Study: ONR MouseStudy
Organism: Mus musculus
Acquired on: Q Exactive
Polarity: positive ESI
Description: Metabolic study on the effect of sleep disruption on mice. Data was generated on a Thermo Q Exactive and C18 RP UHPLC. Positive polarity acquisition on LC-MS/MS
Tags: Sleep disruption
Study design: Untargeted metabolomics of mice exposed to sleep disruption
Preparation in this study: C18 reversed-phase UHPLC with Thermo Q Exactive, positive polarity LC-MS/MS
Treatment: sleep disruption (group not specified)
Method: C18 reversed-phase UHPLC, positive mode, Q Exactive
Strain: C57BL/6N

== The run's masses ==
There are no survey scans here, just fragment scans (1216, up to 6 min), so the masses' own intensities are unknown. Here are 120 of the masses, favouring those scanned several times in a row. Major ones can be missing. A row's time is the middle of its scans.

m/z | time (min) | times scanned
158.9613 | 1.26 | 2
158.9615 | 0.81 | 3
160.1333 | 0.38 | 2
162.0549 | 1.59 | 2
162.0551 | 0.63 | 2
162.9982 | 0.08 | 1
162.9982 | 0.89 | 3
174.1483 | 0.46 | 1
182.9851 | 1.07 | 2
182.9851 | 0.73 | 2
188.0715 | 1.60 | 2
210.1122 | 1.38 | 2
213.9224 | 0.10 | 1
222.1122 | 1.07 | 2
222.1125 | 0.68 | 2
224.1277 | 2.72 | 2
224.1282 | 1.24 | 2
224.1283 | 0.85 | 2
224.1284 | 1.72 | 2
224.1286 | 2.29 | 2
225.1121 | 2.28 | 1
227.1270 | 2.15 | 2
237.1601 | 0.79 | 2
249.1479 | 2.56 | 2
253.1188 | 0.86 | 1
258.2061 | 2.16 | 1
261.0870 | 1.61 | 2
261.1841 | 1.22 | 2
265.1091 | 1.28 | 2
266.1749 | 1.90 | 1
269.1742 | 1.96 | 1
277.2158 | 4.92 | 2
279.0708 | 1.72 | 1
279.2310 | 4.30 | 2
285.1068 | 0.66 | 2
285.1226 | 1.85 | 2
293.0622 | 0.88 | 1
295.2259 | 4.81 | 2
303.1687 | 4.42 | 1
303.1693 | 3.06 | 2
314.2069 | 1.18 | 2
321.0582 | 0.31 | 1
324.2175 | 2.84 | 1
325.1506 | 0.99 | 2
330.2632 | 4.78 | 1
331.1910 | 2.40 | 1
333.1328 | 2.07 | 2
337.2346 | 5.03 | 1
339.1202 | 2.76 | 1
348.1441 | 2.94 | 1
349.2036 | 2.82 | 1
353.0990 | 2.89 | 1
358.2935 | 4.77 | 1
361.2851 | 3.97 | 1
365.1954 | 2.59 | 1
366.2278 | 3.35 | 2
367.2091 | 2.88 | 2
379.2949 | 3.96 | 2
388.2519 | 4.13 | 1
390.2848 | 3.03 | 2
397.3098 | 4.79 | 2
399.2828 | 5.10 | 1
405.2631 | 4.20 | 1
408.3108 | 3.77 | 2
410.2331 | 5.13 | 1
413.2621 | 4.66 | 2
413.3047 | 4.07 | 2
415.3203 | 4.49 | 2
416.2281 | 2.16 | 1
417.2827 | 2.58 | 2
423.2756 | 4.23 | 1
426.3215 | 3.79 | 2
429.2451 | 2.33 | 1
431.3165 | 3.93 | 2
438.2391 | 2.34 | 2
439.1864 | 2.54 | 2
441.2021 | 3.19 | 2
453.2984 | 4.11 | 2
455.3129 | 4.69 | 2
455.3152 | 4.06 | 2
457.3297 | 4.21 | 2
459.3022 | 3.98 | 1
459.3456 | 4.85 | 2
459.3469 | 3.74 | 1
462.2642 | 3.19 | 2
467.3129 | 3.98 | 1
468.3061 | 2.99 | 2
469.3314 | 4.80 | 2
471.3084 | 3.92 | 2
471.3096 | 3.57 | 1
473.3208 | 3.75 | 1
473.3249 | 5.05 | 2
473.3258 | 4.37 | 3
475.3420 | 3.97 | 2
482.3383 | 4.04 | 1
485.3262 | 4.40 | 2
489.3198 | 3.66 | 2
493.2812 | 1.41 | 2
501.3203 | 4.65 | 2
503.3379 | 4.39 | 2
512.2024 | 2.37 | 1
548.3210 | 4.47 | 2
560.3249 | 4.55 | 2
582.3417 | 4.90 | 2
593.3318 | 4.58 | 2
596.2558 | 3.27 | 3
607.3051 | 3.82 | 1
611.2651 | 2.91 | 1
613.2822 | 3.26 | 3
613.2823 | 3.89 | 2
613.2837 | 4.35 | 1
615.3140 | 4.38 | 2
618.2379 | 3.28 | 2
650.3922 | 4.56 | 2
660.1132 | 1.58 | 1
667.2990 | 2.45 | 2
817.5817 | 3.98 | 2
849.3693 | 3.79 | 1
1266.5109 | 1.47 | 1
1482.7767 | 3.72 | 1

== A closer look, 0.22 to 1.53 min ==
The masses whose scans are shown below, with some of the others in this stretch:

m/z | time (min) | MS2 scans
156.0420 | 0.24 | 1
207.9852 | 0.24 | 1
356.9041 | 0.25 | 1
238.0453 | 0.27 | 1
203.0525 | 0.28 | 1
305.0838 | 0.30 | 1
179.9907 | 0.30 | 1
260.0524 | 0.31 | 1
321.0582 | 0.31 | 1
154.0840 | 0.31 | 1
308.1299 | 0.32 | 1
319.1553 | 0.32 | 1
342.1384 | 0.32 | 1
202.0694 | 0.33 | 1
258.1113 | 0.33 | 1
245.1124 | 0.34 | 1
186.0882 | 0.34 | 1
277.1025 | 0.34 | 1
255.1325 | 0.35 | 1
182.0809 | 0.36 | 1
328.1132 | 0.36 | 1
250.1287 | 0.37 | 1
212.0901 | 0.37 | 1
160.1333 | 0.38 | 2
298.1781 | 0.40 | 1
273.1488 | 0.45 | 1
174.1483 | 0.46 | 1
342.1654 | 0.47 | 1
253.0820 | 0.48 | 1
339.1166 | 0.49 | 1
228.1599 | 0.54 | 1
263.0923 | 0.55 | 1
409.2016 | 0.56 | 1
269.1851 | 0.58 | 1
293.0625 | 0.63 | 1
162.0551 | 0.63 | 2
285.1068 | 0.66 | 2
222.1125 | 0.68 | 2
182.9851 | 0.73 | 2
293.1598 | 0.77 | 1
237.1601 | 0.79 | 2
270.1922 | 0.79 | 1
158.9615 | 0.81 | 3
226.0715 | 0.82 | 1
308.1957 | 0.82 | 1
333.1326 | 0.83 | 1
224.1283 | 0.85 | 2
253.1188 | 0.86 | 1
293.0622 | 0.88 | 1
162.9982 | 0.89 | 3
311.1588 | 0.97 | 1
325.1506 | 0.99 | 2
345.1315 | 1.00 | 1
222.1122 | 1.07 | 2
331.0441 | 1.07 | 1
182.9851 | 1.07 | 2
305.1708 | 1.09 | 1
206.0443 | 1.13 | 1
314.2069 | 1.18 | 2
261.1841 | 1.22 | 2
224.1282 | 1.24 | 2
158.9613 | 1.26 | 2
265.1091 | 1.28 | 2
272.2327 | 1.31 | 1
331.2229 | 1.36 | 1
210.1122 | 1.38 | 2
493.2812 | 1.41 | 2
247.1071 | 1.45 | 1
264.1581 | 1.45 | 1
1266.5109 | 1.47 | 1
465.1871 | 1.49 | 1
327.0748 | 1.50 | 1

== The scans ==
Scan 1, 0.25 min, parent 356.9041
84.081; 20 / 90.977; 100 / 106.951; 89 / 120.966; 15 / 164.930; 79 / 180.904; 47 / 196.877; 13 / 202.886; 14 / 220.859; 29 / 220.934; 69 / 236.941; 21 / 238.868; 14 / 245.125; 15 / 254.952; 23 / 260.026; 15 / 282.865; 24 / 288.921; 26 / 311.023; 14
Reads as inorganic or metal-containing ion.

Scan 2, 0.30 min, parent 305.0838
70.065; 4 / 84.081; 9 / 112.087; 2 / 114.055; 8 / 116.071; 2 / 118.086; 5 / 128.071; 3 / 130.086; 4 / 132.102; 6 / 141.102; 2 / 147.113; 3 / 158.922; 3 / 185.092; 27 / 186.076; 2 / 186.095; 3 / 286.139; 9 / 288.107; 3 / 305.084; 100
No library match. Formula: undetermined. Small ions: 130.086 C6H12NO2+, 118.086 C5H12NO2+, 116.071 C5H10NO2+, 114.055 C5H8NO2+, 84.081 C5H10N+, 70.065 C4H8N+.

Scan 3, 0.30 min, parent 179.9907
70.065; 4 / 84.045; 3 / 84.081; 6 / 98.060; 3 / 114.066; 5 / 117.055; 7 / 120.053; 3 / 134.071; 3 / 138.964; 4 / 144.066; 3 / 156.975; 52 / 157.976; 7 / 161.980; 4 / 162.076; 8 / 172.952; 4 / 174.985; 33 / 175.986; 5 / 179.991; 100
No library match. Formula: undetermined.

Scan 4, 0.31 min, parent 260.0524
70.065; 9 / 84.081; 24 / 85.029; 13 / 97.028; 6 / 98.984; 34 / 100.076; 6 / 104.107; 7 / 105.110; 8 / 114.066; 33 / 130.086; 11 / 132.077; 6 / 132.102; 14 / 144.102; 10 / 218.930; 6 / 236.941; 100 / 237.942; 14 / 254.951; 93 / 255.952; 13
Tentative composition C8H15KNO6+. This ion alone may not settle the call. Some main peaks are unassigned, so the spectrum may be mixed.

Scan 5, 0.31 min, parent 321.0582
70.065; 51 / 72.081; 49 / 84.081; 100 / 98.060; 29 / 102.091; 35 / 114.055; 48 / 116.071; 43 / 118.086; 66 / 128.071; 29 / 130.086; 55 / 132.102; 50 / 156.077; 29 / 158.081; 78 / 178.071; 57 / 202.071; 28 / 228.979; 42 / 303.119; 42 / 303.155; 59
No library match. Formula: undetermined. Small ions: 158.081 C7H12NO3+, 130.086 C6H12NO2+, 118.086 C5H12NO2+, 116.071 C5H10NO2+, 114.055 C5H8NO2+, 98.060 C5H8NO+, 84.081 C5H10N+, 72.081 C4H10N+, 70.065 C4H8N+.

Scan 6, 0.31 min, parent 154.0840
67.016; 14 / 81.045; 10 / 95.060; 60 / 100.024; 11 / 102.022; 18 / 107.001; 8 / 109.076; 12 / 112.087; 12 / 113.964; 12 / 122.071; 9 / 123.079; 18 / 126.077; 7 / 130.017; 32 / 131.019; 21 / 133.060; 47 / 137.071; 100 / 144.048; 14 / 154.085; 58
Tentative composition C6H13NNaO2+. The call may need more than this one scan. Some main peaks are unassigned, so the spectrum may be mixed.

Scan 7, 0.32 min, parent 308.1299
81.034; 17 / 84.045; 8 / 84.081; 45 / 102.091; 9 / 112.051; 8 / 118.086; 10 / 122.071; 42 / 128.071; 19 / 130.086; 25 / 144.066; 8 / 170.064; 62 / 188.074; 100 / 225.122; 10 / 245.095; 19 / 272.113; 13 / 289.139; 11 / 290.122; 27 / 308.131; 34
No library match. Formula: undetermined. Small ions: 144.066 C6H10NO3+, 128.071 C6H10NO2+, 118.086 C5H12NO2+, 102.091 C5H12NO+, 84.081 C5H10N+, 84.045 C4H6NO+, 81.034 C5H5O+.

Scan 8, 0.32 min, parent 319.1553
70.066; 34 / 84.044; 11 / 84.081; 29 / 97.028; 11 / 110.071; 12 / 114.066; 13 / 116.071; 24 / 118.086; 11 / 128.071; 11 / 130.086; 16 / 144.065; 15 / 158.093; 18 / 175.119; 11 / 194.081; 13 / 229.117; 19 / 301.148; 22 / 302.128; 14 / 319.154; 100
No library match. Formula candidates: C11H23N6O3S+ 0.48. Neutral losses: NH3 to 302.128. Small ions: 118.086 C5H12NO2+, 116.071 C5H10NO2+, 114.066 C4H8N3O+, 84.081 C5H10N+, 84.044 C4H6NO+, 70.066 C4H8N+.

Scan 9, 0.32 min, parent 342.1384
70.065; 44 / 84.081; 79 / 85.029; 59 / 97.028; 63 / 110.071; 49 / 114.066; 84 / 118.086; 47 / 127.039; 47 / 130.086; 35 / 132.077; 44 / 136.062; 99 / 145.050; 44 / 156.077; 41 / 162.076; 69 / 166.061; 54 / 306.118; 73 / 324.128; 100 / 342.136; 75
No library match. Formula: undetermined. Neutral losses: H2O to 324.128, 2 H2O to 306.118, C6H12O6 to 162.076. Small ions: 130.086 C6H12NO2+, 127.039 C6H7O3+, 118.086 C5H12NO2+, 110.071 C5H8N3+, 97.028 C5H5O2+, 85.029 C4H5O2+, 84.081 C5H10N+, 70.065 C4H8N+.

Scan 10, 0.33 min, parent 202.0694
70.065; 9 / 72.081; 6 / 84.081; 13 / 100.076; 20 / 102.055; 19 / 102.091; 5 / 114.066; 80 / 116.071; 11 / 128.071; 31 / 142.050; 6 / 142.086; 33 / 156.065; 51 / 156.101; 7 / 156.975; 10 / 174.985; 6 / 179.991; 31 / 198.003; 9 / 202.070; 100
Ion C8H12NO5+, likely [M+H]+ of C8H11NO5; structure open. Likely class: Carboxylic acids and derivatives.
Annotated peaks:
  m/z 70.065 C4H8N+
  m/z 72.081 C4H10N+
  m/z 84.081 C5H10N+
  m/z 100.076 C5H10NO+
  m/z 102.055 C4H8NO2+
  m/z 102.091 C5H12NO+
  m/z 128.071 C6H10NO2+
  m/z 142.050 C6H8NO3+
  m/z 156.065 C7H10NO3+
  m/z 202.070 C8H12NO5+ (precursor)

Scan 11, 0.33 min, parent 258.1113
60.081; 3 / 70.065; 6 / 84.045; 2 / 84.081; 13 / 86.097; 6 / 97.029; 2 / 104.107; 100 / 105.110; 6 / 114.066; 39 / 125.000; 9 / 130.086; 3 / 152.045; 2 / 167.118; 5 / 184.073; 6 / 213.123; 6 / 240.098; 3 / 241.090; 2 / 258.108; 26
Tentative composition C8H21NO6P+. A better scan would help confirm this.
Annotated peaks:
  m/z 70.065 C4H8N+
  m/z 84.081 C5H10N+
  m/z 86.097 C5H12N+
  m/z 104.107 C5H14NO+
  m/z 125.000 C2H6O4P+
  m/z 184.073 C5H15NO4P+
  m/z 258.108 C8H21NO6P+ (precursor)

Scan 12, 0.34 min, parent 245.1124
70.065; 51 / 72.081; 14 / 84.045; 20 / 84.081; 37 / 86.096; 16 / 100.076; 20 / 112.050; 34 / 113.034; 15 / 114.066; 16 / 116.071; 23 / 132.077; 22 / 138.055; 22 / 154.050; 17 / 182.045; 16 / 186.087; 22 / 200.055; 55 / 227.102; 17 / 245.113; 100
Ion C10H17N2O5+, likely [M+H]+ of C10H16N2O5; structure open.
Chance of each structure for C10H16N2O5 [M+H]+:
  Prolylglutamic acid, O=C(O)CCC(NC(=O)C1CCCN1)C(=O)O, p=0.11
  Glu-Pro, NC(CCC(=O)O)C(=O)N1CCCC1C(=O)O, p=0.06
  none of these, p=0.83
Annotated peaks:
  m/z 70.065 C4H8N+
  m/z 72.081 C4H10N+
  m/z 84.045 C4H6NO+
  m/z 84.081 C5H10N+
  m/z 86.096 C5H12N+
  m/z 100.076 C5H10NO+
  m/z 113.034 C4H5N2O2+
  m/z 116.071 C5H10NO2+
  m/z 138.055 C7H8NO2+
  m/z 154.050 C7H8NO3+
  m/z 182.045 C8H8NO4+
  m/z 200.055 C8H10NO5+
  m/z 227.102 C10H15N2O4+
  m/z 245.113 C10H17N2O5+ (precursor)

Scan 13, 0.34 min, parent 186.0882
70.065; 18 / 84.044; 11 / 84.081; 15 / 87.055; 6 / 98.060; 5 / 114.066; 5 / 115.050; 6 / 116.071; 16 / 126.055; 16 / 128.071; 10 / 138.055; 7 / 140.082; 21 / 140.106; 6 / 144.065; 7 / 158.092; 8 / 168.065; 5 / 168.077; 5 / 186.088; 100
Ion C7H12N3O3+, likely [M+H]+ of C7H11N3O3; structure open.
Annotated peaks:
  m/z 70.065 C4H8N+
  m/z 84.044 C4H6NO+
  m/z 84.081 C5H10N+
  m/z 87.055 C3H7N2O+
  m/z 98.060 C5H8NO+
  m/z 114.066 C4H8N3O+
  m/z 115.050 C4H7N2O2+
  m/z 116.071 C5H10NO2+
  m/z 126.055 C6H8NO2+
  m/z 128.071 C6H10NO2+
  m/z 140.082 C6H10N3O+
  m/z 144.065 C6H10NO3+
  m/z 158.092 C6H12N3O2+
  m/z 168.077 C7H10N3O2+
  m/z 186.088 C7H12N3O3+ (precursor)

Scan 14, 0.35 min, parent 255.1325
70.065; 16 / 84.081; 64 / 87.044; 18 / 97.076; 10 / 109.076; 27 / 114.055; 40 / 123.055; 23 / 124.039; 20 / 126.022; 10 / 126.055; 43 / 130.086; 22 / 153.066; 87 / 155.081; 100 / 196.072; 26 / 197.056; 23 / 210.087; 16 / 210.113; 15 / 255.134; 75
Ion C12H19N2O4+, likely [M+H]+ of C12H18N2O4; structure open.
Chance of each structure for C12H18N2O4 [M+H]+:
  Pyridosine, Cc1cc(=O)c(O)cn1CCCCC(N)C(=O)O, p=0.23
  Furosine, NC(CCCCNCC(=O)c1ccco1)C(=O)O, p=0.06
  none of these, p=0.71
Annotated peaks:
  m/z 70.065 C4H8N+
  m/z 84.081 C5H10N+
  m/z 87.044 C4H7O2+
  m/z 97.076 C5H9N2+
  m/z 109.076 C6H9N2+
  m/z 114.055 C5H8NO2+
  m/z 123.055 C6H7N2O+
  m/z 124.039 C6H6NO2+
  m/z 126.055 C6H8NO2+
  m/z 130.086 C6H12NO2+
  m/z 153.066 C7H9N2O2+
  m/z 155.081 C7H11N2O2+
  m/z 196.072 C10H12O4+•
  m/z 197.056 C8H9N2O4+
  m/z 210.113 C11H16NO3+
  m/z 255.134 C12H19N2O4+ (precursor)

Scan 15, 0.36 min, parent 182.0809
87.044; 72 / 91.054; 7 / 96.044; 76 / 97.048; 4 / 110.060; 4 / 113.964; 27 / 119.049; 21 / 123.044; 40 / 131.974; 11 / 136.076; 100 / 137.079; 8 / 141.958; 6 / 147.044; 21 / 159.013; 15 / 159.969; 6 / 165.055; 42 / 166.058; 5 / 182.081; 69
Tentatively Tyrosine, NC(Cc1ccc(O)cc1)C(=O)O (C9H11NO3, [M+H]+).
Chance of each structure for C9H11NO3 [M+H]+:
  Tyrosine, NC(Cc1ccc(O)cc1)C(=O)O, p=0.68
  none of these, p=0.32
Annotated peaks:
  m/z 87.044 C4H7O2+
  m/z 91.054 C7H7+
  m/z 96.044 C5H6NO+
  m/z 119.049 C8H7O+
  m/z 123.044 C7H7O2+
  m/z 136.076 C8H10NO+
  m/z 147.044 C9H7O2+
  m/z 165.055 C9H9O3+
  m/z 182.081 C9H12NO3+ (precursor)

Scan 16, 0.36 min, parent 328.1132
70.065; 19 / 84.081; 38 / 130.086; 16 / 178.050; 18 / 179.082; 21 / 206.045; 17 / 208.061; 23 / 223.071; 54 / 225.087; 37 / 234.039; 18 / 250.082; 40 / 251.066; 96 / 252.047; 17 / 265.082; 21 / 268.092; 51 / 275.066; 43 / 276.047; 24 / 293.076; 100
Reads as metal adduct ion.

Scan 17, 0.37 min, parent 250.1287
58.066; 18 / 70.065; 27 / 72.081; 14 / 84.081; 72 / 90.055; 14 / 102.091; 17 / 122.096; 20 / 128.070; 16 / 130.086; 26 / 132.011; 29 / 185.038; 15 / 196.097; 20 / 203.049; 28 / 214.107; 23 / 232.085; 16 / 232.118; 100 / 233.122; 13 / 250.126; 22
Ion C10H20NO6+, likely [M+H]+ of C10H19NO6; structure open.
Annotated peaks:
  m/z 58.066 C3H8N+
  m/z 70.065 C4H8N+
  m/z 72.081 C4H10N+
  m/z 84.081 C5H10N+
  m/z 90.055 C3H8NO2+
  m/z 102.091 C5H12NO+
  m/z 122.096 C8H12N+
  m/z 128.070 C6H10NO2+
  m/z 130.086 C6H12NO2+
  m/z 196.097 C10H14NO3+
  m/z 214.107 C10H16NO4+
  m/z 232.118 C10H18NO5+
  m/z 250.126 C10H20NO6+ (precursor)

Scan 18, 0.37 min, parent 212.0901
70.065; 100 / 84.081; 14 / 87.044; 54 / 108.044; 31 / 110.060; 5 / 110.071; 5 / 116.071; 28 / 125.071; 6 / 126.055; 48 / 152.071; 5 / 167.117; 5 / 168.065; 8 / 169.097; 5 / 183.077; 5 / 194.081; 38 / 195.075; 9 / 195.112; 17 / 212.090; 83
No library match. Formula: undetermined. Small ions: 116.071 C5H10NO2+, 108.044 C6H6NO+, 87.044 C4H7O2+, 84.081 C5H10N+, 70.065 C4H8N+.

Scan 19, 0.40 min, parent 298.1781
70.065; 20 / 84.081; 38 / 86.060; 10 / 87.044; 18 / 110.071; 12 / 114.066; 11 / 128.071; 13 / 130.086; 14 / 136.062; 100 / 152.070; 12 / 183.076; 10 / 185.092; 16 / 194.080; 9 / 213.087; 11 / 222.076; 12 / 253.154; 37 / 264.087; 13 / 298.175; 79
Tentative composition C14H24N3O4+.
Annotated peaks:
  m/z 70.065 C4H8N+
  m/z 84.081 C5H10N+
  m/z 86.060 C4H8NO+
  m/z 87.044 C4H7O2+
  m/z 110.071 C5H8N3+
  m/z 114.066 C4H8N3O+
  m/z 128.071 C6H10NO2+
  m/z 130.086 C6H12NO2+
  m/z 152.070 C8H10NO2+
  m/z 183.076 C8H11N2O3+
  m/z 185.092 C8H13N2O3+
  m/z 194.080 C10H12NO3+
  m/z 213.087 C9H13N2O4+
  m/z 253.154 C13H21N2O3+
  m/z 298.175 C14H24N3O4+ (precursor)

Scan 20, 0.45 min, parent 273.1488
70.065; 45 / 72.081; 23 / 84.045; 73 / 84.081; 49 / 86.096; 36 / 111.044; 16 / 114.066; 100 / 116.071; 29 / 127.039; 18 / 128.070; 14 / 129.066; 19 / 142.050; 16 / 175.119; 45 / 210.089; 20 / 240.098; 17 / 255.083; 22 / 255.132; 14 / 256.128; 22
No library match. Formula: undetermined. Small ions: 127.039 C6H7O3+, 86.096 C5H12N+, 84.081 C5H10N+, 84.045 C4H6NO+, 72.081 C4H10N+, 70.065 C4H8N+.

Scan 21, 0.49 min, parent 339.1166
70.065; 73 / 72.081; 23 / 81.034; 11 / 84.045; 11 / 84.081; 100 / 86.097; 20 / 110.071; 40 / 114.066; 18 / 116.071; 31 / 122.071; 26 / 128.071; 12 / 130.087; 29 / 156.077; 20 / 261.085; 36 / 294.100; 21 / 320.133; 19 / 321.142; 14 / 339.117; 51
Tentative composition C13H20N2NaO7+. This ion alone may not settle the call.
Annotated peaks:
  m/z 70.065 C4H8N+
  m/z 72.081 C4H10N+
  m/z 81.034 C5H5O+
  m/z 84.045 C4H6NO+
  m/z 84.081 C5H10N+
  m/z 86.097 C5H12N+
  m/z 116.071 C5H10NO2+
  m/z 128.071 C6H10NO2+
  m/z 130.087 C6H12NO2+
  m/z 261.085 C11H14N2NaO4+
  m/z 339.117 C13H20N2NaO7+ (precursor)

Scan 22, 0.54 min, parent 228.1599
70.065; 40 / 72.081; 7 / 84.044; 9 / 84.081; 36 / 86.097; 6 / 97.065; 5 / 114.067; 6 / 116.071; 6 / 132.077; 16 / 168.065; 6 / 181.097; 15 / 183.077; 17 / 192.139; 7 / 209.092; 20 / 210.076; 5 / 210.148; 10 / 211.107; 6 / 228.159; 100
Tentative composition C12H22NO3+.
Annotated peaks:
  m/z 70.065 C4H8N+
  m/z 72.081 C4H10N+
  m/z 84.044 C4H6NO+
  m/z 84.081 C5H10N+
  m/z 86.097 C5H12N+
  m/z 97.065 C6H9O+
  m/z 116.071 C5H10NO2+
  m/z 192.139 C12H18NO+
  m/z 210.148 C12H20NO2+
  m/z 228.159 C12H22NO3+ (precursor)

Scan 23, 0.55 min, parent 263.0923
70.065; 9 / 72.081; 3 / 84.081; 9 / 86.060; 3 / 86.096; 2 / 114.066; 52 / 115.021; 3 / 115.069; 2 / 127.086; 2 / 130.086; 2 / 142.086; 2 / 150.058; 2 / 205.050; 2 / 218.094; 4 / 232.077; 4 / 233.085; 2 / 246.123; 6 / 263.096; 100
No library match. Formula: undetermined. Small ions: 114.066 C4H8N3O+, 86.060 C4H8NO+, 84.081 C5H10N+, 72.081 C4H10N+, 70.065 C4H8N+.

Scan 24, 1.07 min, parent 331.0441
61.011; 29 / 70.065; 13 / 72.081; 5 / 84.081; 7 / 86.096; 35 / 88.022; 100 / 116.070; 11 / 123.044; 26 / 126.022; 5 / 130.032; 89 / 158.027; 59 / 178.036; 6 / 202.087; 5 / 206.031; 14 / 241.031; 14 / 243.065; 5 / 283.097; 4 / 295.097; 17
Ion C9H19N2O5S3+, likely [M+H]+ of C9H18N2O5S3; structure open. Likely class: Carboxylic acids and derivatives.
Chance of each structure for C9H18N2O5S3 [M+H]+:
  CSCSCC(NC(C)=O)C(=O)NCCS(=O)(=O)O, p=0.50
  none of these, p=0.50
Annotated peaks:
  m/z 61.011 C2H5S+
  m/z 70.065 C4H8N+
  m/z 72.081 C4H10N+
  m/z 84.081 C5H10N+
  m/z 86.096 C5H12N+
  m/z 88.022 C3H6NS+
  m/z 116.070 C5H10NO2+
  m/z 123.044 C7H7O2+
  m/z 126.022 C2H8NO3S+
  m/z 130.032 C5H8NOS+
  m/z 158.027 C6H8NO2S+
  m/z 178.036 C6H12NOS2+
  m/z 206.031 C7H12NO2S2+
  m/z 241.031 C6H13N2O4S2+
  m/z 243.065 C7H19N2OS3+

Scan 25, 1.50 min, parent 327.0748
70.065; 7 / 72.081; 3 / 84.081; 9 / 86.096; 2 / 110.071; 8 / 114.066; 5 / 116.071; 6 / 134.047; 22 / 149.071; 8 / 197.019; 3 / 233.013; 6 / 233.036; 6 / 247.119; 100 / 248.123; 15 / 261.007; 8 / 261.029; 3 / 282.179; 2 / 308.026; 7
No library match. Formula candidates: C12H15N4O5S+ 0.09. Neutral losses: SO3 to 247.119. Small ions: 116.071 C5H10NO2+, 114.066 C4H8N3O+, 110.071 C5H8N3+, 84.081 C5H10N+, 70.065 C4H8N+.

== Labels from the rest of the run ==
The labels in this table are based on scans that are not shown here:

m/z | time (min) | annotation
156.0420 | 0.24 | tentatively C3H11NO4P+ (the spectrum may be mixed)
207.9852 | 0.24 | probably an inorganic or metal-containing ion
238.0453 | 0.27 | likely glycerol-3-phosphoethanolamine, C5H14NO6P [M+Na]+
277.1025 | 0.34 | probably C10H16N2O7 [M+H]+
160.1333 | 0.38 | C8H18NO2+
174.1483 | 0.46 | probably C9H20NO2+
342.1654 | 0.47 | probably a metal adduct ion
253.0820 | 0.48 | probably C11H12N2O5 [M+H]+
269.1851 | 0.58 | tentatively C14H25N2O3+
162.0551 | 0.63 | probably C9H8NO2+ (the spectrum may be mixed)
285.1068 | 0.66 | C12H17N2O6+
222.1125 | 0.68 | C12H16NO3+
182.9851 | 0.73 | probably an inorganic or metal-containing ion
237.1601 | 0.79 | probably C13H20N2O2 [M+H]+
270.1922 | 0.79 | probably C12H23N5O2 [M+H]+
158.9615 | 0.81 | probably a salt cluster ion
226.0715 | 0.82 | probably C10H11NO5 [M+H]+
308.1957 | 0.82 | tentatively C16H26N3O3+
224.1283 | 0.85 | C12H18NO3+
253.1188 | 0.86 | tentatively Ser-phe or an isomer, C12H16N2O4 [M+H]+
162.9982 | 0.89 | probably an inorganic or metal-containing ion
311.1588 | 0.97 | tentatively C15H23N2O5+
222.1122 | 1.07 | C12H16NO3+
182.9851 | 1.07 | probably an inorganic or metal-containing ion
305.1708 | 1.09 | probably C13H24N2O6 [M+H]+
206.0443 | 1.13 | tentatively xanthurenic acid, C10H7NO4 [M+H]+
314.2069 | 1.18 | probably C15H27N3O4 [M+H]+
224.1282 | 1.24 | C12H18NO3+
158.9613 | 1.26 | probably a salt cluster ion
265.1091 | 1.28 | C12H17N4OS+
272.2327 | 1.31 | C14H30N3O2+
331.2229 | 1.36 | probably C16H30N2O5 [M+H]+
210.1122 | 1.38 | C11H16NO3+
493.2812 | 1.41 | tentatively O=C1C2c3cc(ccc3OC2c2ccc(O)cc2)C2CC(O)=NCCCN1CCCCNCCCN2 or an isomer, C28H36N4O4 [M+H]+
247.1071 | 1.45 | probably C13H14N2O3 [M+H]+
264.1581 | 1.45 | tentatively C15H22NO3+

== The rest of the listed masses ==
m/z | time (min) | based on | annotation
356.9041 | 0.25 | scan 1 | probably an inorganic or metal-containing ion
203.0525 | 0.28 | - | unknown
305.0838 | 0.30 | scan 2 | unknown
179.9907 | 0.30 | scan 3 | unknown
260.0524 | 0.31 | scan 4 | tentatively C8H15KNO6+ (the spectrum may be mixed)
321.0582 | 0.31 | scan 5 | unknown
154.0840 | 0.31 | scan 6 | tentatively C6H13NNaO2+ (the spectrum may be mixed)
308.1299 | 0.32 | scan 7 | unknown
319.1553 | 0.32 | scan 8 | unknown
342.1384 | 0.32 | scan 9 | unknown
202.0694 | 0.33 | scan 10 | probably C8H11NO5 [M+H]+
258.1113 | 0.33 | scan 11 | tentatively C8H21NO6P+
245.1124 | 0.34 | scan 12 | probably C10H16N2O5 [M+H]+
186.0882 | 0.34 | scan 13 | probably C7H11N3O3 [M+H]+
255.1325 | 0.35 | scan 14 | probably C12H18N2O4 [M+H]+
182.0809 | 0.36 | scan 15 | tentatively Tyrosine, C9H11NO3 [M+H]+
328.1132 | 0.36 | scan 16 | probably a metal adduct ion
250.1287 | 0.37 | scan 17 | probably C10H19NO6 [M+H]+
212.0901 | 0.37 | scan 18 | unknown
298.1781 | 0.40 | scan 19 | tentatively C14H24N3O4+
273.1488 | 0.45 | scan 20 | unknown
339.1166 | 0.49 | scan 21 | tentatively C13H20N2NaO7+
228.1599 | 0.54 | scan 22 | tentatively C12H22NO3+
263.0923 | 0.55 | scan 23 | unknown
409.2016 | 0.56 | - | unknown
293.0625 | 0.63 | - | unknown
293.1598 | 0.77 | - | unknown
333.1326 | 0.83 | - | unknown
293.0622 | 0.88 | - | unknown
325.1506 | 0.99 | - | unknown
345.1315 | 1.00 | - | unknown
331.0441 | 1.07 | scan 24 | probably C9H18N2O5S3 [M+H]+
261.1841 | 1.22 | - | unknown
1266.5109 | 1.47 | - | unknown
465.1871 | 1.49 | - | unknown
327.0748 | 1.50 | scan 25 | unknown